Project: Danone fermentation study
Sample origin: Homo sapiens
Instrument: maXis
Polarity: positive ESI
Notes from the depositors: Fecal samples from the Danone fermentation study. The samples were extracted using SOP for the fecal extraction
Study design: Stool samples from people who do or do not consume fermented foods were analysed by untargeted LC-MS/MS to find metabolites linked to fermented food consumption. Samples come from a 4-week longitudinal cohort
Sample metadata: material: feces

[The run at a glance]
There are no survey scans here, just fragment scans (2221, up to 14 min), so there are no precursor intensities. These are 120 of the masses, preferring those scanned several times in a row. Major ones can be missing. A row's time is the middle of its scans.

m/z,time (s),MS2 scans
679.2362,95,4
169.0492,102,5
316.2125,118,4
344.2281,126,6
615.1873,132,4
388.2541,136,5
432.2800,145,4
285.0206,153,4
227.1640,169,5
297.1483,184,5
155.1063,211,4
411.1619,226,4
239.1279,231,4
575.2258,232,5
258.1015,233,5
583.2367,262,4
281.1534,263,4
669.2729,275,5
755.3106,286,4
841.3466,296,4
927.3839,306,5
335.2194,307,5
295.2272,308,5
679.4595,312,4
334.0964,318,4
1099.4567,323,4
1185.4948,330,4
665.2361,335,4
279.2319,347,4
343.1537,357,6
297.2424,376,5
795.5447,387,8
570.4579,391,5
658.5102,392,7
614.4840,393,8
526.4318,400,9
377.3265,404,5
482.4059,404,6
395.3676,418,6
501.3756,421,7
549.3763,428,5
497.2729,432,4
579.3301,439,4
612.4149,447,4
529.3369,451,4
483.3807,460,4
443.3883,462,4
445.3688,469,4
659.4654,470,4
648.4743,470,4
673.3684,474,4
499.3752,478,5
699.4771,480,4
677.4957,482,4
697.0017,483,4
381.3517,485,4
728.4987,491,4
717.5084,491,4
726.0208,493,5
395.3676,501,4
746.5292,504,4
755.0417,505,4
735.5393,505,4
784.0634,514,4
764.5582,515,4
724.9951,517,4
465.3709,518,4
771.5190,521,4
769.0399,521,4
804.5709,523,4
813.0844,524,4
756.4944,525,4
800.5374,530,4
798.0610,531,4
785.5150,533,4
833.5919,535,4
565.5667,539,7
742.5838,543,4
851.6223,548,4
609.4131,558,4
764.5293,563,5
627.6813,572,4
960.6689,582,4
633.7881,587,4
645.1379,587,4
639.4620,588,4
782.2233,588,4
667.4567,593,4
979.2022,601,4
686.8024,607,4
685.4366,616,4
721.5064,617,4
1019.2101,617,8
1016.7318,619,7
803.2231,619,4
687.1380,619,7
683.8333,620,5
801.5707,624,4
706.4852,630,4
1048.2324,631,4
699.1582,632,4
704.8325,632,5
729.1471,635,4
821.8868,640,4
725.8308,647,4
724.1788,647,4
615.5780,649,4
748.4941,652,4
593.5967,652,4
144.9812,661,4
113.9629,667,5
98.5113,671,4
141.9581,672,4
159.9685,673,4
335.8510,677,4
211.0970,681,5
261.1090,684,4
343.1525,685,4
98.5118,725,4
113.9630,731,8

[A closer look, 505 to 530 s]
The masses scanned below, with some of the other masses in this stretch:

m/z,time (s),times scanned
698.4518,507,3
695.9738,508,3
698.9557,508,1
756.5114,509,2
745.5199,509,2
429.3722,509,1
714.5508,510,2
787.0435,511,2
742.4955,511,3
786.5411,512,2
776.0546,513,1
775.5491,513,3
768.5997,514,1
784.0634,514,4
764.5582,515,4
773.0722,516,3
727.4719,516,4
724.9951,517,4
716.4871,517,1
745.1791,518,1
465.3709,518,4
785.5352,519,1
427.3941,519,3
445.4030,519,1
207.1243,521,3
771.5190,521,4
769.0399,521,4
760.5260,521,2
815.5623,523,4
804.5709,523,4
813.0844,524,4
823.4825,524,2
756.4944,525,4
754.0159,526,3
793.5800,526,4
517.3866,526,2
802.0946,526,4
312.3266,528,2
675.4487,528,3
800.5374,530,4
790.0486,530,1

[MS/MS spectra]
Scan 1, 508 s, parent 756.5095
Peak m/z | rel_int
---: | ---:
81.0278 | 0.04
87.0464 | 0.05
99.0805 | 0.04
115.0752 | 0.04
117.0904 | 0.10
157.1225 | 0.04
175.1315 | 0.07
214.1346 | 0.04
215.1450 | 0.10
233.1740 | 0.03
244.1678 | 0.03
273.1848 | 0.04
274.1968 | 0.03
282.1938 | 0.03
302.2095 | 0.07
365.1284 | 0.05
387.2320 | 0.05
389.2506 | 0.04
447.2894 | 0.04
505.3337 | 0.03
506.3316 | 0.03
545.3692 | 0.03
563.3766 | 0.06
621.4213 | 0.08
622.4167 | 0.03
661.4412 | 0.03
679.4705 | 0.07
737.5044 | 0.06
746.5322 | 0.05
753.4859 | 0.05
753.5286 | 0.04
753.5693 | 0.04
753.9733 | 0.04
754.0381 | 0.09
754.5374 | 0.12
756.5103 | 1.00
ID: Small ions: 157.1225 C9H17O2+, 99.0805 C6H11O+.

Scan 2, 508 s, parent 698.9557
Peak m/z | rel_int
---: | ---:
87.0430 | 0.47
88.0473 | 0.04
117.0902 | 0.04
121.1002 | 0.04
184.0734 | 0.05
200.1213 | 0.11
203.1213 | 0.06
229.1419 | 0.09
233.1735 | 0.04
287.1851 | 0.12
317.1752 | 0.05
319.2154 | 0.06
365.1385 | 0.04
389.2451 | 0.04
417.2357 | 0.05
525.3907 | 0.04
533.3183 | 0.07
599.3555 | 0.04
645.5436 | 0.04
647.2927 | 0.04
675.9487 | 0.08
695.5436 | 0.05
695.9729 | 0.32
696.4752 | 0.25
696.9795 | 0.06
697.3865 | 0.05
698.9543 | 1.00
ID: Small ions: 121.1002 C9H13+, 87.0430 C4H7O2+.

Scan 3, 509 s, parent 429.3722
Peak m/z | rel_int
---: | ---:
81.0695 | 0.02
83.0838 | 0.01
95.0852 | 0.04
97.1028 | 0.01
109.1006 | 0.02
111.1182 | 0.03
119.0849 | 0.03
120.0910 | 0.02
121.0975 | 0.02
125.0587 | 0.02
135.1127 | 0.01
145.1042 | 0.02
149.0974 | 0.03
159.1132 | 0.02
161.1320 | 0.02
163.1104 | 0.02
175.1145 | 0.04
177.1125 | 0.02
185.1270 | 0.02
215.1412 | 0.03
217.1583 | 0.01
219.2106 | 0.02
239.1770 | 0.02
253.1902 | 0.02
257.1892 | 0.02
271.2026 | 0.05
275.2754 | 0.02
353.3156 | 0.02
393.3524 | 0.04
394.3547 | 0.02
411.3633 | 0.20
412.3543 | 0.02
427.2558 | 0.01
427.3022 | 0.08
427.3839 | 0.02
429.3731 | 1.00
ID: The ion is C29H49O2+.

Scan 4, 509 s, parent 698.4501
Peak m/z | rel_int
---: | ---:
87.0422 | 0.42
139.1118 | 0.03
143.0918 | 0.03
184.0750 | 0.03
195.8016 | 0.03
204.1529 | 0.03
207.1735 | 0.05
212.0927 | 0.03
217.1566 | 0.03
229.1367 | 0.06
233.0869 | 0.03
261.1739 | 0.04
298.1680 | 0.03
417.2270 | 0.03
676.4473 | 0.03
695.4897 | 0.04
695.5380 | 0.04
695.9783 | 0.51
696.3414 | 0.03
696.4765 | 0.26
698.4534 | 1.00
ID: Small ions: 143.0918 C5H11N4O+, 139.1118 C9H15O+.

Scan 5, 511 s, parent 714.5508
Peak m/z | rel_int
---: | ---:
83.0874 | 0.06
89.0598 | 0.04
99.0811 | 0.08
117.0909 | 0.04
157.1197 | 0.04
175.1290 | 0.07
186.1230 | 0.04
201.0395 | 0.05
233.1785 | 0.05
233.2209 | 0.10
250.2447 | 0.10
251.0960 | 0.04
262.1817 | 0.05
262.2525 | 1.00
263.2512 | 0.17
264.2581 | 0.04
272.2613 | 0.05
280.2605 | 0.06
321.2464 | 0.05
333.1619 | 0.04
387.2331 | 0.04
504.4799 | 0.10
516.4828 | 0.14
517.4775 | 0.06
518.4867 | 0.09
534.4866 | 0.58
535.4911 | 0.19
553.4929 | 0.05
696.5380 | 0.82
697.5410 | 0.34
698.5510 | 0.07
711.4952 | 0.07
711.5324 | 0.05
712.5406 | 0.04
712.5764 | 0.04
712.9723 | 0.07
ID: Tentatively the lipid HexCer 34:2;O3 (C40H75NO9, [M+H]+). A better scan would help confirm this. Confidence 0.69.
Assigned peaks:
- 696.5380 C40H74NO8+ (H2O lost)
- 534.4866 C34H64NO3+
- 517.4775 C38H61+
- 387.2331 C27H31O2+
- 262.2525 C18H32N+
- 201.0395 C8H9O6+
- 99.0811 C6H11O+

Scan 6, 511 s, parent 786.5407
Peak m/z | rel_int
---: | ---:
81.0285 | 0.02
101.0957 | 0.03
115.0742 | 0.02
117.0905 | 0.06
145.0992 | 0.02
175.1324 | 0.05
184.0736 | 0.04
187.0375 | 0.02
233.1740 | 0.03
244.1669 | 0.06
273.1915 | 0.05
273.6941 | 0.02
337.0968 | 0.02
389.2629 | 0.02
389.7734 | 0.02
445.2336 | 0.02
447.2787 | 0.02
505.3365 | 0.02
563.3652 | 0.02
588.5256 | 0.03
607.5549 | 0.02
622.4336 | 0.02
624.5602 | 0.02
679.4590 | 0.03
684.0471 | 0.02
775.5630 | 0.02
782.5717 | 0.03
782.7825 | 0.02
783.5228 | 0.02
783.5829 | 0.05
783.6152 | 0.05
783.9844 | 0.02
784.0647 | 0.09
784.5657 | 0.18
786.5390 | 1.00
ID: Tentative composition C46H77NO7P+. A better scan would help confirm this.

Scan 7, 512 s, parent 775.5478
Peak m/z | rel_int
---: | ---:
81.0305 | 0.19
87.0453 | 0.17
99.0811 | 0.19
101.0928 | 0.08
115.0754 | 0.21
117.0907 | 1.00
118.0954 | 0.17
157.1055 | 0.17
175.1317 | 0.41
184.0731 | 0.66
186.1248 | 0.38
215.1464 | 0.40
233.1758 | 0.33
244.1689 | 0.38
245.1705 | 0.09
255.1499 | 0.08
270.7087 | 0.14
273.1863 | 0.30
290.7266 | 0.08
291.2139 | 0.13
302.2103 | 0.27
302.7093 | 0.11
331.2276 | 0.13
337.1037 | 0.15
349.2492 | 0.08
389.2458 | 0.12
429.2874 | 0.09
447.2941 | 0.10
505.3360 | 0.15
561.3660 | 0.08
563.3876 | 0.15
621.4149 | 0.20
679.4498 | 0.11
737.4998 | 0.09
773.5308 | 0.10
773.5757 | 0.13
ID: Small ions: 115.0754 C6H11O2+, 99.0811 C6H11O+.

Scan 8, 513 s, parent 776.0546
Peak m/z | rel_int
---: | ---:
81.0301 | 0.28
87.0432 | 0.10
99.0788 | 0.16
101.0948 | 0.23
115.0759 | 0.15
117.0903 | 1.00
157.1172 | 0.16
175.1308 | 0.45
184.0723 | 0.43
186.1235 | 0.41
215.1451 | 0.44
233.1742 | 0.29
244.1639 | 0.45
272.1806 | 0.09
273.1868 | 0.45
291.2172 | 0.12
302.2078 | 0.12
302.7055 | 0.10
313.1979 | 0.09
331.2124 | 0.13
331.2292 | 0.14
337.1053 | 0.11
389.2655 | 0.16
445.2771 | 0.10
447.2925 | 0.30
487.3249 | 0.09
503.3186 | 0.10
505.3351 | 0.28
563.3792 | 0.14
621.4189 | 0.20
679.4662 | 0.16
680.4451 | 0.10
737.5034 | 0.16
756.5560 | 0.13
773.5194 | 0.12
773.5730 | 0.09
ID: Small ions: 115.0759 C6H11O2+, 87.0432 C4H7O2+.

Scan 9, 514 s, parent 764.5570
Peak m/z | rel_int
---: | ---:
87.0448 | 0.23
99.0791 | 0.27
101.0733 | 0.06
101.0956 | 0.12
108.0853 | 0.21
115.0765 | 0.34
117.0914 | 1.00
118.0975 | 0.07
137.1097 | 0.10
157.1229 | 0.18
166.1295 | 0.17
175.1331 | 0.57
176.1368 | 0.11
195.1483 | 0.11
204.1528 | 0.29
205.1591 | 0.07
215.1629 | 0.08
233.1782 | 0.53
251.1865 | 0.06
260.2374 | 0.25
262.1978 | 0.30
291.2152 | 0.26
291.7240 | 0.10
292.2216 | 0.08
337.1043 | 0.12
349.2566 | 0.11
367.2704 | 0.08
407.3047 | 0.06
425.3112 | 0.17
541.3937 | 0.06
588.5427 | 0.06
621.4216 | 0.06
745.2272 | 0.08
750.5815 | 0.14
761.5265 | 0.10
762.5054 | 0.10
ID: Tentatively the lipid PC 36:4 (C44H80NO8P, [M+H-H2O]+). A better scan would help confirm this. Confidence 0.68.
Assigned peaks:
- 260.2374 C18H30N+
- 233.1782 C15H23NO+•
- 215.1629 C12H23O3+
- 175.1331 C9H19O3+
- 157.1229 C9H17O2+
- 117.0914 C6H13O2+
- 101.0956 C6H13O+
- 87.0448 C4H7O2+

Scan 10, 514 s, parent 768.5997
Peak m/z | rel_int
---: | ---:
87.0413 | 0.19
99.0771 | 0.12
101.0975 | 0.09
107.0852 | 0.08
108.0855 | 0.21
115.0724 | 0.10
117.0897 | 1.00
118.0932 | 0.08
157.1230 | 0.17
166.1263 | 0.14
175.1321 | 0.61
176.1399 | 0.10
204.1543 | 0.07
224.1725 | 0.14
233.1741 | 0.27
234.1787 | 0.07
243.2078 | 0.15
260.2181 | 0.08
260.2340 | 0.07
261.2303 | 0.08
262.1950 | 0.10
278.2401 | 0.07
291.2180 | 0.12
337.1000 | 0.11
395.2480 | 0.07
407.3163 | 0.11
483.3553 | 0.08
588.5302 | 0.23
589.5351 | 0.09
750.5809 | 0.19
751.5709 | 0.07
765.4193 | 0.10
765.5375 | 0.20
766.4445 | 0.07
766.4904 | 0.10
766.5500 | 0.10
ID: The ion is C44H82NO9+. A better scan would help confirm this.

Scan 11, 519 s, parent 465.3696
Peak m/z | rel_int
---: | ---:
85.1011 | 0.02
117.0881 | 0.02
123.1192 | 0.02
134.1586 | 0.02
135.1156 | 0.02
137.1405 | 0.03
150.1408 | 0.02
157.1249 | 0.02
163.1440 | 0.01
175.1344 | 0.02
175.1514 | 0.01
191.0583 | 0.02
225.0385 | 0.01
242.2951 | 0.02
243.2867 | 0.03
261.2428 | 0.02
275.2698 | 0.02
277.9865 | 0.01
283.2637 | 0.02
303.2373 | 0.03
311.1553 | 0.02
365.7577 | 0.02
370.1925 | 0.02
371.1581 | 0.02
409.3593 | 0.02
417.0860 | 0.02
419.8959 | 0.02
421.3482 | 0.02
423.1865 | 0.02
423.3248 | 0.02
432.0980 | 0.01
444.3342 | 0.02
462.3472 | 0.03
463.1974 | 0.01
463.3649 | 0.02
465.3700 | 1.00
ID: Tentative composition C30H50NaO2+.

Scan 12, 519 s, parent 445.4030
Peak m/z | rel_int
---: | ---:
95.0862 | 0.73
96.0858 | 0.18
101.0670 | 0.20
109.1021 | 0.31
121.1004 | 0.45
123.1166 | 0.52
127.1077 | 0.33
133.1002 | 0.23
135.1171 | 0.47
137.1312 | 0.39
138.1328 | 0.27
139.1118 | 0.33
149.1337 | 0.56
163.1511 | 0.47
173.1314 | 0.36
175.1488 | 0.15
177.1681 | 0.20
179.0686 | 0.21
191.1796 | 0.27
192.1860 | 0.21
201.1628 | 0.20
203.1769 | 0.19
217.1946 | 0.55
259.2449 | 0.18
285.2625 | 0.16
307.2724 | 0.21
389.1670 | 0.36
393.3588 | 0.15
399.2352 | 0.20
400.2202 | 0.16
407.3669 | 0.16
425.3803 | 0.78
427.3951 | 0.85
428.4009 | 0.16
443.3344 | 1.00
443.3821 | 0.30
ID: The ion is C30H53O2+.

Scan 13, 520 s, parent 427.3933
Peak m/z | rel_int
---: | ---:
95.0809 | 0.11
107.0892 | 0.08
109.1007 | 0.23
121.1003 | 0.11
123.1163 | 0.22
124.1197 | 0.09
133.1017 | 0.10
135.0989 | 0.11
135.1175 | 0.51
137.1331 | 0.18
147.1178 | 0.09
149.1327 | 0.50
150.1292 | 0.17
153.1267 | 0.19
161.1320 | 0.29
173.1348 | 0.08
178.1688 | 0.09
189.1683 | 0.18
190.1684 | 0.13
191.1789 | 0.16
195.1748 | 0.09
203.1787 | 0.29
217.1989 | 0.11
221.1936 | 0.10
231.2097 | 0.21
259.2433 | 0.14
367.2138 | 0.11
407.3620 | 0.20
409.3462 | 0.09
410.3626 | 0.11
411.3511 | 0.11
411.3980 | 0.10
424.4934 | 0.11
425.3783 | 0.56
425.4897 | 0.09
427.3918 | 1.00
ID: The ion is C30H51O+.

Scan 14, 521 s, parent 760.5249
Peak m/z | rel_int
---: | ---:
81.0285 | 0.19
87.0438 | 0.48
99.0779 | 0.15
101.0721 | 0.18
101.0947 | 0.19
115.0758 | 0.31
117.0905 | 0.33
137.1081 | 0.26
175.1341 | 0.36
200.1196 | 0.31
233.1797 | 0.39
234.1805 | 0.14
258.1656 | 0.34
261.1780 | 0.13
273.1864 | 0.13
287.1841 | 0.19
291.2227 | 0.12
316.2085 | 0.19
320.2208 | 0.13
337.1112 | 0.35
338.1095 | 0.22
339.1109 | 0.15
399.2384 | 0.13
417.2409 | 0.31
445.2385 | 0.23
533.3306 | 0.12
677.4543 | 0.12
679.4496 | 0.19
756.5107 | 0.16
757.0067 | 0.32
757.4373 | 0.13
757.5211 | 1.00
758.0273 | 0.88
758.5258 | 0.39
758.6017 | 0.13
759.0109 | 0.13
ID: Small ions: 115.0758 C6H11O2+, 87.0438 C4H7O2+.

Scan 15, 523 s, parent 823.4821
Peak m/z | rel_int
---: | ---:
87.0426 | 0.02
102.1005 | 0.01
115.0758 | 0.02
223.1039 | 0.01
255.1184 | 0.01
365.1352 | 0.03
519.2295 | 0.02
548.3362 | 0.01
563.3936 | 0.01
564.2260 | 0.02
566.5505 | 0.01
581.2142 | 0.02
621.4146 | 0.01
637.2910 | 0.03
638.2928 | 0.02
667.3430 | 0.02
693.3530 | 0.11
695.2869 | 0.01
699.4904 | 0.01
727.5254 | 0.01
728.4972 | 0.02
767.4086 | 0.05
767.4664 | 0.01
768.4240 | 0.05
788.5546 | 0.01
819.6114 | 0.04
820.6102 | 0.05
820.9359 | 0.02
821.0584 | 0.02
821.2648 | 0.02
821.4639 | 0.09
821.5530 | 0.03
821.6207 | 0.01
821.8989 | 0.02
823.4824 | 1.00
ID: The ion is C42H72NaO14+. A better scan would help confirm this.

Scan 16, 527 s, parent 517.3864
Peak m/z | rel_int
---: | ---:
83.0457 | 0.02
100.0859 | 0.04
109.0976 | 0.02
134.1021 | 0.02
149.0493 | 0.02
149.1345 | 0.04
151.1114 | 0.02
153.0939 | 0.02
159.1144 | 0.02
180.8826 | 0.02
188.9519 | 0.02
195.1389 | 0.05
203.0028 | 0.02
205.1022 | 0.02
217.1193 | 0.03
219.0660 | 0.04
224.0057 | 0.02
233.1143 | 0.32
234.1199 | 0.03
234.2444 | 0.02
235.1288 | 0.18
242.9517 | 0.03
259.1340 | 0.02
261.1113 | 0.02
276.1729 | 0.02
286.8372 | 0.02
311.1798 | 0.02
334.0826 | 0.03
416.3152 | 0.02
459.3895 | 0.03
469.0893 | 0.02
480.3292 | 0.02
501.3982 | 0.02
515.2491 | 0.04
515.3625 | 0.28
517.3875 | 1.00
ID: Ion C30H54NaO5+, likely [M+Na]+ of C30H54O5; structure open. A better scan would help confirm this. Confidence 0.82.
Assigned peaks:
- 517.3875 precursor
- 235.1288 C12H20NaO3+
- 233.1143 C12H18NaO3+
- 217.1193 C12H18NaO2+
- 151.1114 C10H15O+
- 83.0457 C3H8NaO+

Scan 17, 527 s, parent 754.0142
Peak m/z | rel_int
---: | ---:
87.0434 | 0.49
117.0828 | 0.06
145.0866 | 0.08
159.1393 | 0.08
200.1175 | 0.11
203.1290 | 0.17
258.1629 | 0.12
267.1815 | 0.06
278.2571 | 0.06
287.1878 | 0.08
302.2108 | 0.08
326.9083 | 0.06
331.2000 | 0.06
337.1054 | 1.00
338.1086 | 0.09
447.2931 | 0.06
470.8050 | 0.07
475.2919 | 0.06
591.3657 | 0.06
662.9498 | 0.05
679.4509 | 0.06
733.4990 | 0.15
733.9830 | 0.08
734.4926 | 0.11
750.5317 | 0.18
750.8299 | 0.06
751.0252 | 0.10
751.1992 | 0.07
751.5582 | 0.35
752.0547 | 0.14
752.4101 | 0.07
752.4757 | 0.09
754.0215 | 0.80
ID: Small ions: 145.0866 C7H13O3+, 87.0434 C4H7O2+.

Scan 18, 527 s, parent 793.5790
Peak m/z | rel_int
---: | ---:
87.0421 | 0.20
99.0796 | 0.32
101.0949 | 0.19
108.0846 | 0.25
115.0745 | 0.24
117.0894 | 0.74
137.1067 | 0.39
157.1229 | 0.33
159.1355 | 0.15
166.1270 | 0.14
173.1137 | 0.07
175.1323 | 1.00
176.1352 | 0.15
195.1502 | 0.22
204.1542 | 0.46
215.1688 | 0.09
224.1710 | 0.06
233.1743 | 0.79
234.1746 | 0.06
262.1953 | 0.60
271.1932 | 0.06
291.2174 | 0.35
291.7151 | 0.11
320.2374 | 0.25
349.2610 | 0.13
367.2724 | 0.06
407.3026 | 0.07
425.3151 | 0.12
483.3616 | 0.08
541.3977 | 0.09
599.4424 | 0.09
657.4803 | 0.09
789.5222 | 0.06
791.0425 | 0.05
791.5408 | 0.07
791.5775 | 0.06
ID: Small ions: 157.1229 C9H17O2+, 137.1067 C8H13N2+.

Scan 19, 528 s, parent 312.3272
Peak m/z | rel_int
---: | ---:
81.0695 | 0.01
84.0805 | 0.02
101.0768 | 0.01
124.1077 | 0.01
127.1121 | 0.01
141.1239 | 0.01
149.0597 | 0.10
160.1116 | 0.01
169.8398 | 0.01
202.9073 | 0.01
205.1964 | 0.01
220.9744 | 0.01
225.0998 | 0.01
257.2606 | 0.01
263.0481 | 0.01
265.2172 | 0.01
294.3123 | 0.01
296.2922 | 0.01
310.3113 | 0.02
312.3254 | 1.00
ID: Tentative composition C20H42NO+. A better scan would help confirm this.

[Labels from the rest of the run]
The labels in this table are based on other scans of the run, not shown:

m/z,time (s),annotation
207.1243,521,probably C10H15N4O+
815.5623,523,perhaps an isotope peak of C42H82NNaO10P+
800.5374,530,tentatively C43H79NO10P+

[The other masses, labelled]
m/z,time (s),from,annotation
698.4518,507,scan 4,unknown
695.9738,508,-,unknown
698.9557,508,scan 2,unknown
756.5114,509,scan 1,unknown
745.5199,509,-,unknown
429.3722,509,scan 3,probably C29H49O2+
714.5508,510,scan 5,"tentatively HexCer 34:2;O3, C40H75NO9 [M+H]+"
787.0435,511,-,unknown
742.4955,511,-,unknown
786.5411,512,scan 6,tentatively C46H77NO7P+
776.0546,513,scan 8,unknown
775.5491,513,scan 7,unknown
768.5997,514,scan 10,probably C44H82NO9+
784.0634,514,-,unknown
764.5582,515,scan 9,"tentatively PC 36:4, C44H80NO8P [M+H-H2O]+"
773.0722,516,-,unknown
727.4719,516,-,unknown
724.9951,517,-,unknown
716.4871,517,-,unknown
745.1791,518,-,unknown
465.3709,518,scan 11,tentatively C30H50NaO2+
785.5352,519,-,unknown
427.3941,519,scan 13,probably C30H51O+
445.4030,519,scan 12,probably C30H53O2+
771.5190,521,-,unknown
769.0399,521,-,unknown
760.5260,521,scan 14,unknown
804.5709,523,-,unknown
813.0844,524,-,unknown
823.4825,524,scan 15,probably C42H72NaO14+
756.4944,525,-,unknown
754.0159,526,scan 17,unknown
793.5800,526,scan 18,unknown
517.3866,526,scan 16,probably C30H54O5 [M+Na]+
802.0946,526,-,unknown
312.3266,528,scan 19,tentatively C20H42NO+
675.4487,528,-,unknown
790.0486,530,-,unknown